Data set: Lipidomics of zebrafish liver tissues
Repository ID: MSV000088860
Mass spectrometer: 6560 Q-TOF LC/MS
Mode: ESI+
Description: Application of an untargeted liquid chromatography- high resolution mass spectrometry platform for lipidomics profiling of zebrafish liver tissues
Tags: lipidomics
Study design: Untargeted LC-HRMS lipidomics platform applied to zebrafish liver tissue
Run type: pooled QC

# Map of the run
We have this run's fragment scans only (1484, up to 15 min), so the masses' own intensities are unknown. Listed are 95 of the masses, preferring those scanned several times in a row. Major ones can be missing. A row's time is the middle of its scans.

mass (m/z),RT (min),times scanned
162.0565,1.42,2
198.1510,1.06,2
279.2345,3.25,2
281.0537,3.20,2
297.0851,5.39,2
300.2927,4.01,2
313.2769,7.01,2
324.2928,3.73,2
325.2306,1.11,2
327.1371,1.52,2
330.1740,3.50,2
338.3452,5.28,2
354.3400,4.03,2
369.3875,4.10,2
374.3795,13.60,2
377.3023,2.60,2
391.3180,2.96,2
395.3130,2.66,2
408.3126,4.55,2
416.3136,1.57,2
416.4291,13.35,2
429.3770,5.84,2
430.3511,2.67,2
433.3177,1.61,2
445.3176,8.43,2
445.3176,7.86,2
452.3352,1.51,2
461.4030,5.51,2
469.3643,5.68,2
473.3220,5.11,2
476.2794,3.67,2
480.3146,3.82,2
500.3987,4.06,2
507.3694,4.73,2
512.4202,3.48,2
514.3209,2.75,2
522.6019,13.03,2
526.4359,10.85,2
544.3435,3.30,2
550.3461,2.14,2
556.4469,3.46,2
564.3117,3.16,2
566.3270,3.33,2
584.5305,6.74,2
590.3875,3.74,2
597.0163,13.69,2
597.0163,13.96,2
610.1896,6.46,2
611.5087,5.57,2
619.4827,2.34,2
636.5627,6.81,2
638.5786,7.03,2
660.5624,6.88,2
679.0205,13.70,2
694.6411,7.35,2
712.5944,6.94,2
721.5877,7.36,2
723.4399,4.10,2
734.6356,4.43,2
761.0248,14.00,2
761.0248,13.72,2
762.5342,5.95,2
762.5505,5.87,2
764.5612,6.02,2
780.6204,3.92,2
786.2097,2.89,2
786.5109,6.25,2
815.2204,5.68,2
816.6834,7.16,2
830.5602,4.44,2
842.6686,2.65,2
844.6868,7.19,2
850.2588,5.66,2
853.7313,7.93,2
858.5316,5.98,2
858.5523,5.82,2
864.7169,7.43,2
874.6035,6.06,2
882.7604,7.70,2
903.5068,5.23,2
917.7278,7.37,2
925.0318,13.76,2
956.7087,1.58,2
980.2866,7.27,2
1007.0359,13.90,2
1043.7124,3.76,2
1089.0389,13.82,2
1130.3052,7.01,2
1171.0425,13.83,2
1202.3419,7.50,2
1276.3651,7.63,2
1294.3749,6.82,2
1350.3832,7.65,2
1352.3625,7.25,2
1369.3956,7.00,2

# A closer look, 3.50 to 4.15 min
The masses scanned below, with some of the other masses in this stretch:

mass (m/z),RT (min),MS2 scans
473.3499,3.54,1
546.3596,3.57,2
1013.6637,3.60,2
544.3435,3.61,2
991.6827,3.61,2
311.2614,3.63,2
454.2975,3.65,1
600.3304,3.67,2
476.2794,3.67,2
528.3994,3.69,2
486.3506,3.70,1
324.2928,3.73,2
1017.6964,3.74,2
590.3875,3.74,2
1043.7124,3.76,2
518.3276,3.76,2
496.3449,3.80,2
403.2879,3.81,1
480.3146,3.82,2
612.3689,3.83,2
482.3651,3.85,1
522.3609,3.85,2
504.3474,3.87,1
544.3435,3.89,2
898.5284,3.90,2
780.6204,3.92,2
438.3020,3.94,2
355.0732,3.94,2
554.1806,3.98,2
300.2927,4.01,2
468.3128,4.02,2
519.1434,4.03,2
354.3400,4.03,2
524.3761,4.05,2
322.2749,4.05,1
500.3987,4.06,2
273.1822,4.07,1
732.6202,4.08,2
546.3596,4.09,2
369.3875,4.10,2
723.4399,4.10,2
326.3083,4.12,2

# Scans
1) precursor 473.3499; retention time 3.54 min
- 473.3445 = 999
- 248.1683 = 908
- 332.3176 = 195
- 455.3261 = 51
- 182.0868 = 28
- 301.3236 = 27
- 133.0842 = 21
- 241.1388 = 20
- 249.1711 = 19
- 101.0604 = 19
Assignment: Ion formula probably C24H50NaO7+. This ion alone may not settle the call. Some main peaks are unassigned, so the spectrum may be mixed.

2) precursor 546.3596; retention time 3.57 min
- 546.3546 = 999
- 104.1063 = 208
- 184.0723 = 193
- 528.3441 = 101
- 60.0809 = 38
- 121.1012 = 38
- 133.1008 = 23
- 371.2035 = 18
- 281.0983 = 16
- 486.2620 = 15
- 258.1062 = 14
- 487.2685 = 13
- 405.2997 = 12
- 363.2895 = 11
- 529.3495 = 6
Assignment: Fragments: 528.3441 C28H51NO6P+, 184.0723 C5H15NO4P+, 104.1063 C5H14NO+. [M+H]+ of LPC 20:3, C28H52NO7P (rule-based lipid annotation).

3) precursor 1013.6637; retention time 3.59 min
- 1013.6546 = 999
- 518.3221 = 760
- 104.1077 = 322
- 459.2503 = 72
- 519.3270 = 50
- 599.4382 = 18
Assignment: Ion formula C48H100N2NaO14P2+; adduct and structure open. Estimated probability 0.99. Class: Glycerophospholipids.

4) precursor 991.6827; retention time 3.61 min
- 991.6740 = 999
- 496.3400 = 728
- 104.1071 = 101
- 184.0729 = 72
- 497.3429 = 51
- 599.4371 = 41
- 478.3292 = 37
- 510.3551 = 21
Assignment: Ion formula C48H101N2O14P2+; adduct and structure open. Estimated probability 0.98. Class: Glycerophospholipids.

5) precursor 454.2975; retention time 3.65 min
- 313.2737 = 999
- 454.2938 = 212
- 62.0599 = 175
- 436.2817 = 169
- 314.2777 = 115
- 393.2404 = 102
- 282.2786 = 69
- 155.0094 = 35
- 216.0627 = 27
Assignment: Assigned ions: 436.2817 C21H43NO6P+, 313.2737 C19H37O3+, 282.2786 C18H36NO+, 62.0599 C2H8NO+. lysophosphatidylethanolamine; LPE 16:0; C21H44NO7P; [M+H]+. The spectrum gives chain length, not branching or attachment site.

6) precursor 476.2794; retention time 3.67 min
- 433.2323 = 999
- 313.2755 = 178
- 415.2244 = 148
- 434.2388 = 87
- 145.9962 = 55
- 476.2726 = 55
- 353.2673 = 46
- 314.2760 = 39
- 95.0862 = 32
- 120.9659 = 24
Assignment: Comes out with scan 5, and the two masses fit one molecule, C21H44NO7P, as [M+H]+ there and [M+Na]+ here. Peaks explained: 433.2323 C19H39NaO7P+, 95.0862 C7H11+. [M+Na]+ of LPE 16:0, C21H44NO7P; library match, given at the level the spectrum supports. The spectrum gives chain length, not branching or attachment site.

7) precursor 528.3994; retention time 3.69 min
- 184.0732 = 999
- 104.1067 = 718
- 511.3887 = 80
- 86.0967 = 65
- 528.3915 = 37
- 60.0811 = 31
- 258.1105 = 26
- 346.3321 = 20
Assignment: Fragments with one fitting formula: 104.1067 C5H14NO+, 86.0967 C5H12N+. Often a marker: 104.1067 (choline); isomers are possible. No formula scored well. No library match.

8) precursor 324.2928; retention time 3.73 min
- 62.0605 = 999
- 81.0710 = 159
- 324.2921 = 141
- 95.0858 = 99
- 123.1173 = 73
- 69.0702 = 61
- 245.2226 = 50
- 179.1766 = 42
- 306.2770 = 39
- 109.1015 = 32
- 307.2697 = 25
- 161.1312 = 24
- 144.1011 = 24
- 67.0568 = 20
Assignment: Tentatively the lipid NAE 18:2 (C20H37NO2, [M+H]+). This scan alone may not settle the call. Estimated probability 0.69.

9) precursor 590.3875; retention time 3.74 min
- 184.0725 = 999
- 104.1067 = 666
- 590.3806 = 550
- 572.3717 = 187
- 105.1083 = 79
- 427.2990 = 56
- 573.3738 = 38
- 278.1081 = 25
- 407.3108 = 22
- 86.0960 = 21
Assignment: Peaks explained: 184.0725 C5H15NO4P+, 104.1067 C5H14NO+. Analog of LPC 18:2; mass difference +70.0419, +C4H6O. That gives C30H56NO8P ([M+H]+).

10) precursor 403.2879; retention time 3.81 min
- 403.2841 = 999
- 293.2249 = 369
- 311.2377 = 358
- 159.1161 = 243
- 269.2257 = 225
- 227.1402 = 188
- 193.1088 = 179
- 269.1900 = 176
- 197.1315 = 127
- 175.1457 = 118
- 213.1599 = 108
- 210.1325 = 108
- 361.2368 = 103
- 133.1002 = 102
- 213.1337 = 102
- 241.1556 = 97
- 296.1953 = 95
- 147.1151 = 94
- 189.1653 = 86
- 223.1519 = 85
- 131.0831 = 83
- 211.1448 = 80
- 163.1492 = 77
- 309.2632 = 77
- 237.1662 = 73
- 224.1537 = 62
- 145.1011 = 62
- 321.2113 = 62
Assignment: Neutral losses: C3H6 to 361.2368. Fragments: 293.2249 C22H29+, 159.1161 C12H15+. Tentatively the lipid MG 22:6 (C25H38O4, [M+H]+).

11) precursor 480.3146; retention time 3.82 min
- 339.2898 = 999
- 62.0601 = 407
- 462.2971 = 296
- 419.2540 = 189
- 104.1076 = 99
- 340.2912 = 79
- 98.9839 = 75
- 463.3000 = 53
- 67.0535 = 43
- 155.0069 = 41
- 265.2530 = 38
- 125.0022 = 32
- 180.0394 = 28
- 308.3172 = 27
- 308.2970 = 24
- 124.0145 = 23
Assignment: Fragment formulas: 462.2971 C23H45NO6P+, 62.0601 C2H8NO+. LPE 18:1, C23H46NO7P, [M+H]+; lysophosphatidylethanolamine by its class-specific fragments.

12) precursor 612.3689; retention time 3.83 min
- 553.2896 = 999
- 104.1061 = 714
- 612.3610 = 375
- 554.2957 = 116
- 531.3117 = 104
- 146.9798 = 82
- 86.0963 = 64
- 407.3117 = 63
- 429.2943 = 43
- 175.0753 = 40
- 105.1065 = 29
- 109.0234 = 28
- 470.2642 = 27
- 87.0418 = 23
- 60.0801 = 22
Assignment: Neutral losses: C3H9N to 553.2896. Peaks explained: 553.2896 C27H47NaO8P+, 407.3117 C23H44NaO4+, 104.1061 C5H14NO+, 86.0963 C5H12N+. Probably PC 22:2, C30H56NO8P, as [M+Na]+. Estimated probability 0.85.

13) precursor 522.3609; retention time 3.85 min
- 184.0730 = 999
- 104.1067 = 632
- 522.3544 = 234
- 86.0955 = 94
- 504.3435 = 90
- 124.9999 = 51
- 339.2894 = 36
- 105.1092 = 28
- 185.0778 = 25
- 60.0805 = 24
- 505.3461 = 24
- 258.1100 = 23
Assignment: Assigned ions: 504.3435 C26H51NO6P+, 184.0730 C5H15NO4P+, 104.1067 C5H14NO+, 86.0955 C5H12N+. Lipid: LPC 18:1 (C26H52NO7P, [M+H]+).

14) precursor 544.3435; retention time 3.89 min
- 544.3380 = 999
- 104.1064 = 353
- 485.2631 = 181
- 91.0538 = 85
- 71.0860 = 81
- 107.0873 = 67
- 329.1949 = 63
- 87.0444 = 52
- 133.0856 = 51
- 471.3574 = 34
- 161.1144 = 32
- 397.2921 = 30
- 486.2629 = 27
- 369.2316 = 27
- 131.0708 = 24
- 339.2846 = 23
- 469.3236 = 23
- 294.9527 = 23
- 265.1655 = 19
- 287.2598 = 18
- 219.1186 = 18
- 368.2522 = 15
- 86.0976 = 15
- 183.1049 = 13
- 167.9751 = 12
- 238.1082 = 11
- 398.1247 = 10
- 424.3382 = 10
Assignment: Appears at about the same time as scan 13, and together they fit one molecule, C26H52NO7P, as [M+H]+ there and [M+Na]+ here. Neutral losses: C3H9N to 485.2631. Assigned product ions: 485.2631 C23H43NaO7P+, 131.0708 C6H11O3+, 104.1064 C5H14NO+, 91.0538 C7H7+, 87.0444 C4H7O2+, 71.0860 C5H11+. Tentatively the lipid LPC 18:1 (C26H52NO7P, [M+Na]+). Estimated probability 0.58.

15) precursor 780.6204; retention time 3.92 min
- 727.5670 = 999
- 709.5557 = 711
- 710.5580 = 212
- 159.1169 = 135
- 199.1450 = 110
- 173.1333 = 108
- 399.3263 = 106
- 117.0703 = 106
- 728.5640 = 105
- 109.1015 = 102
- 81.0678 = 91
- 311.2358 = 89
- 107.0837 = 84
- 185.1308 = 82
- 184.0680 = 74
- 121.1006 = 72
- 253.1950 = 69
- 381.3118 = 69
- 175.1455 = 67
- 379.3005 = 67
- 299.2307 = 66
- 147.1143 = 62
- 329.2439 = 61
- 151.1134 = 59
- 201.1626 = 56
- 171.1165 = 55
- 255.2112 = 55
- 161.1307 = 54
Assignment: Assigned ions: 709.5557 C49H73O3+, 159.1169 C12H15+. Ion formula probably C49H82NO6+.

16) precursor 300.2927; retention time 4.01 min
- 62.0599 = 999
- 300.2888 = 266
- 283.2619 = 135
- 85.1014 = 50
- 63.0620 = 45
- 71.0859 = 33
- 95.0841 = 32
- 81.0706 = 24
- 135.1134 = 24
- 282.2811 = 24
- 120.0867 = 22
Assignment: Assigned product ions: 283.2619 C18H35O2+, 85.1014 C6H13+, 81.0706 C6H9+, 71.0859 C5H11+, 62.0599 C2H8NO+. C18H37NO2, seen as [M+H]+. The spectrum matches Palmitoylethanolamide, C(CCCC)CCCCCCCCCCC(=O)NCCO (MSI level 2). In shorthand, NAE 16:0. Chain isomers are possible.

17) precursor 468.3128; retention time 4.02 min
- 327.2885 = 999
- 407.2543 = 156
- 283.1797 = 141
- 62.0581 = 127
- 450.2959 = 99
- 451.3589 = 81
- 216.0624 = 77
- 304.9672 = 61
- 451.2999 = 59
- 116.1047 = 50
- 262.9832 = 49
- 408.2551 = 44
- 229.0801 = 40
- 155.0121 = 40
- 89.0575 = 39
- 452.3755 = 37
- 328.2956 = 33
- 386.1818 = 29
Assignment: Assigned product ions: 450.2959 C22H45NO6P+, 407.2543 C20H40O6P+, 327.2885 C20H39O3+. Lipid: LPE 17:0 (C22H46NO7P, [M+H]+). The spectrum gives chain length, not branching or attachment site.

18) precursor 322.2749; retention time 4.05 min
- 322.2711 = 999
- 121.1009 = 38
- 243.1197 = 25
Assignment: Appears at about the same time as scan 16, and the two masses fit one molecule, C18H37NO2, as [M+H]+ there and [M+Na]+ here. [M+Na]+ of C18H37NO2; probably Palmitoylethanolamide, CCCCCCCCCCCCCCCC(=O)NCCO or a near isomer. Estimated probability 0.82. Class: Organonitrogen compounds. This ion alone may not settle the call.

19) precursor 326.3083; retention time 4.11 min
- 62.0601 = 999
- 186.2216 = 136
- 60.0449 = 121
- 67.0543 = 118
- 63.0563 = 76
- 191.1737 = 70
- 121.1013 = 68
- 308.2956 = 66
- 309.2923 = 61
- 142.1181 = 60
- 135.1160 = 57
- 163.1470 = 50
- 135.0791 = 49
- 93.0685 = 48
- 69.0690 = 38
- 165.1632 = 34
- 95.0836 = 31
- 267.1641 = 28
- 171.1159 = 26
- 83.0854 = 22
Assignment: Fragment formulas: 186.2216 C12H28N+, 62.0601 C2H8NO+. Level 3: NAE 18:1 | C20H39NO2 | [M+H]+. Double-bond position and branching are not determined.

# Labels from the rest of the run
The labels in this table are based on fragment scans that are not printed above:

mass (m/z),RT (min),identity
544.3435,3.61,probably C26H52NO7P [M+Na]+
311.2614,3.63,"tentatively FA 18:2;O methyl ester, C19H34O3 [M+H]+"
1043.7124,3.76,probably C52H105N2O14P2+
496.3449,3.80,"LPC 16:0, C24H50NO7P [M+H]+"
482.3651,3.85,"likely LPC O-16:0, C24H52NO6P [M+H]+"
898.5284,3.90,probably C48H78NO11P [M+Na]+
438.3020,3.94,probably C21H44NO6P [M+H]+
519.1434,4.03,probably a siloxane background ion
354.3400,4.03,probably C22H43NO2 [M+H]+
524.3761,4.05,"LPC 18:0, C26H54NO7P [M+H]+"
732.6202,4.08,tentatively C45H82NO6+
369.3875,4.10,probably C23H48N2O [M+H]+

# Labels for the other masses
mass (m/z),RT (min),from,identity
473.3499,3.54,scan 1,tentatively C24H50NaO7+ (the spectrum may be mixed)
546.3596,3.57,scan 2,"LPC 20:3, C28H52NO7P [M+H]+"
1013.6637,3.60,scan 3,C48H100N2NaO14P2+
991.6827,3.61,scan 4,C48H101N2O14P2+
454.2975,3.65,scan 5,"LPE 16:0, C21H44NO7P [M+H]+"
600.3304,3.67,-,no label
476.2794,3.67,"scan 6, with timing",probably [M+Na]+ of the molecule that gives 454.2975 (LPE 16:0)
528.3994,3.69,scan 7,no label
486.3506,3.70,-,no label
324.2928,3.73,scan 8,"tentatively NAE 18:2, C20H37NO2 [M+H]+"
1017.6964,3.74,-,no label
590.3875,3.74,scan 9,probably C30H56NO8P [M+H]+
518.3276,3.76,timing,probably [M+Na]+ of the molecule that gives 496.3449 (LPC 16:0)
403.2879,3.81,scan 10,"tentatively MG 22:6, C25H38O4 [M+H]+"
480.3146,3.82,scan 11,"LPE 18:1, C23H46NO7P [M+H]+"
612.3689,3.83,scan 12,"likely PC 22:2, C30H56NO8P [M+Na]+"
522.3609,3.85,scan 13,"LPC 18:1, C26H52NO7P [M+H]+"
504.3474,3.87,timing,probably [M+Na]+ of the molecule that gives 482.3651 (likely LPC O-16:0)
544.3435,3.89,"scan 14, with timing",probably [M+Na]+ of the molecule that gives 522.3609 (LPC 18:1)
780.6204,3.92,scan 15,tentatively C49H82NO6+
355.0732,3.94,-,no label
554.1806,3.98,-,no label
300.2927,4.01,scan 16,"putatively Palmitoylethanolamide or an isomer, C18H37NO2 [M+H]+"
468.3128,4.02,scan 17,"LPE 17:0, C22H46NO7P [M+H]+"
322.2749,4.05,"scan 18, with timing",probably [M+Na]+ of the molecule that gives 300.2927 (putatively Palmitoylethanolamide or an isomer)
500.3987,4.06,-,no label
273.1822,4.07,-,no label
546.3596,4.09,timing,probably [M+Na]+ of the molecule that gives 524.3761 (LPC 18:0)
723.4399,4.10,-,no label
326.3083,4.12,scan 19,"NAE 18:1, C20H39NO2 [M+H]+"

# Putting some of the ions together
- At 3.65 min, 2 masses probably come from one molecule, LPE 16:0 (C21H44NO7P): 454.2975 [M+H]+ and 476.2794 [M+Na]+.
- At 3.80 min, 2 masses probably come from one molecule, LPC 16:0 (C24H50NO7P): 496.3449 [M+H]+ and 518.3276 [M+Na]+.
- At 3.85 min, 2 masses probably come from one molecule, likely LPC O-16:0 (C24H52NO6P): 482.3651 [M+H]+ and 504.3474 [M+Na]+.
- At 3.85 min, 2 masses probably come from one molecule, LPC 18:1 (C26H52NO7P): 522.3609 [M+H]+ and 544.3435 [M+Na]+.
- At 4.01 min, 2 masses probably come from one molecule, putatively Palmitoylethanolamide or an isomer (C18H37NO2): 300.2927 [M+H]+ and 322.2749 [M+Na]+.
- At 4.05 min, 2 masses probably come from one molecule, LPC 18:0 (C26H54NO7P): 524.3761 [M+H]+ and 546.3596 [M+Na]+.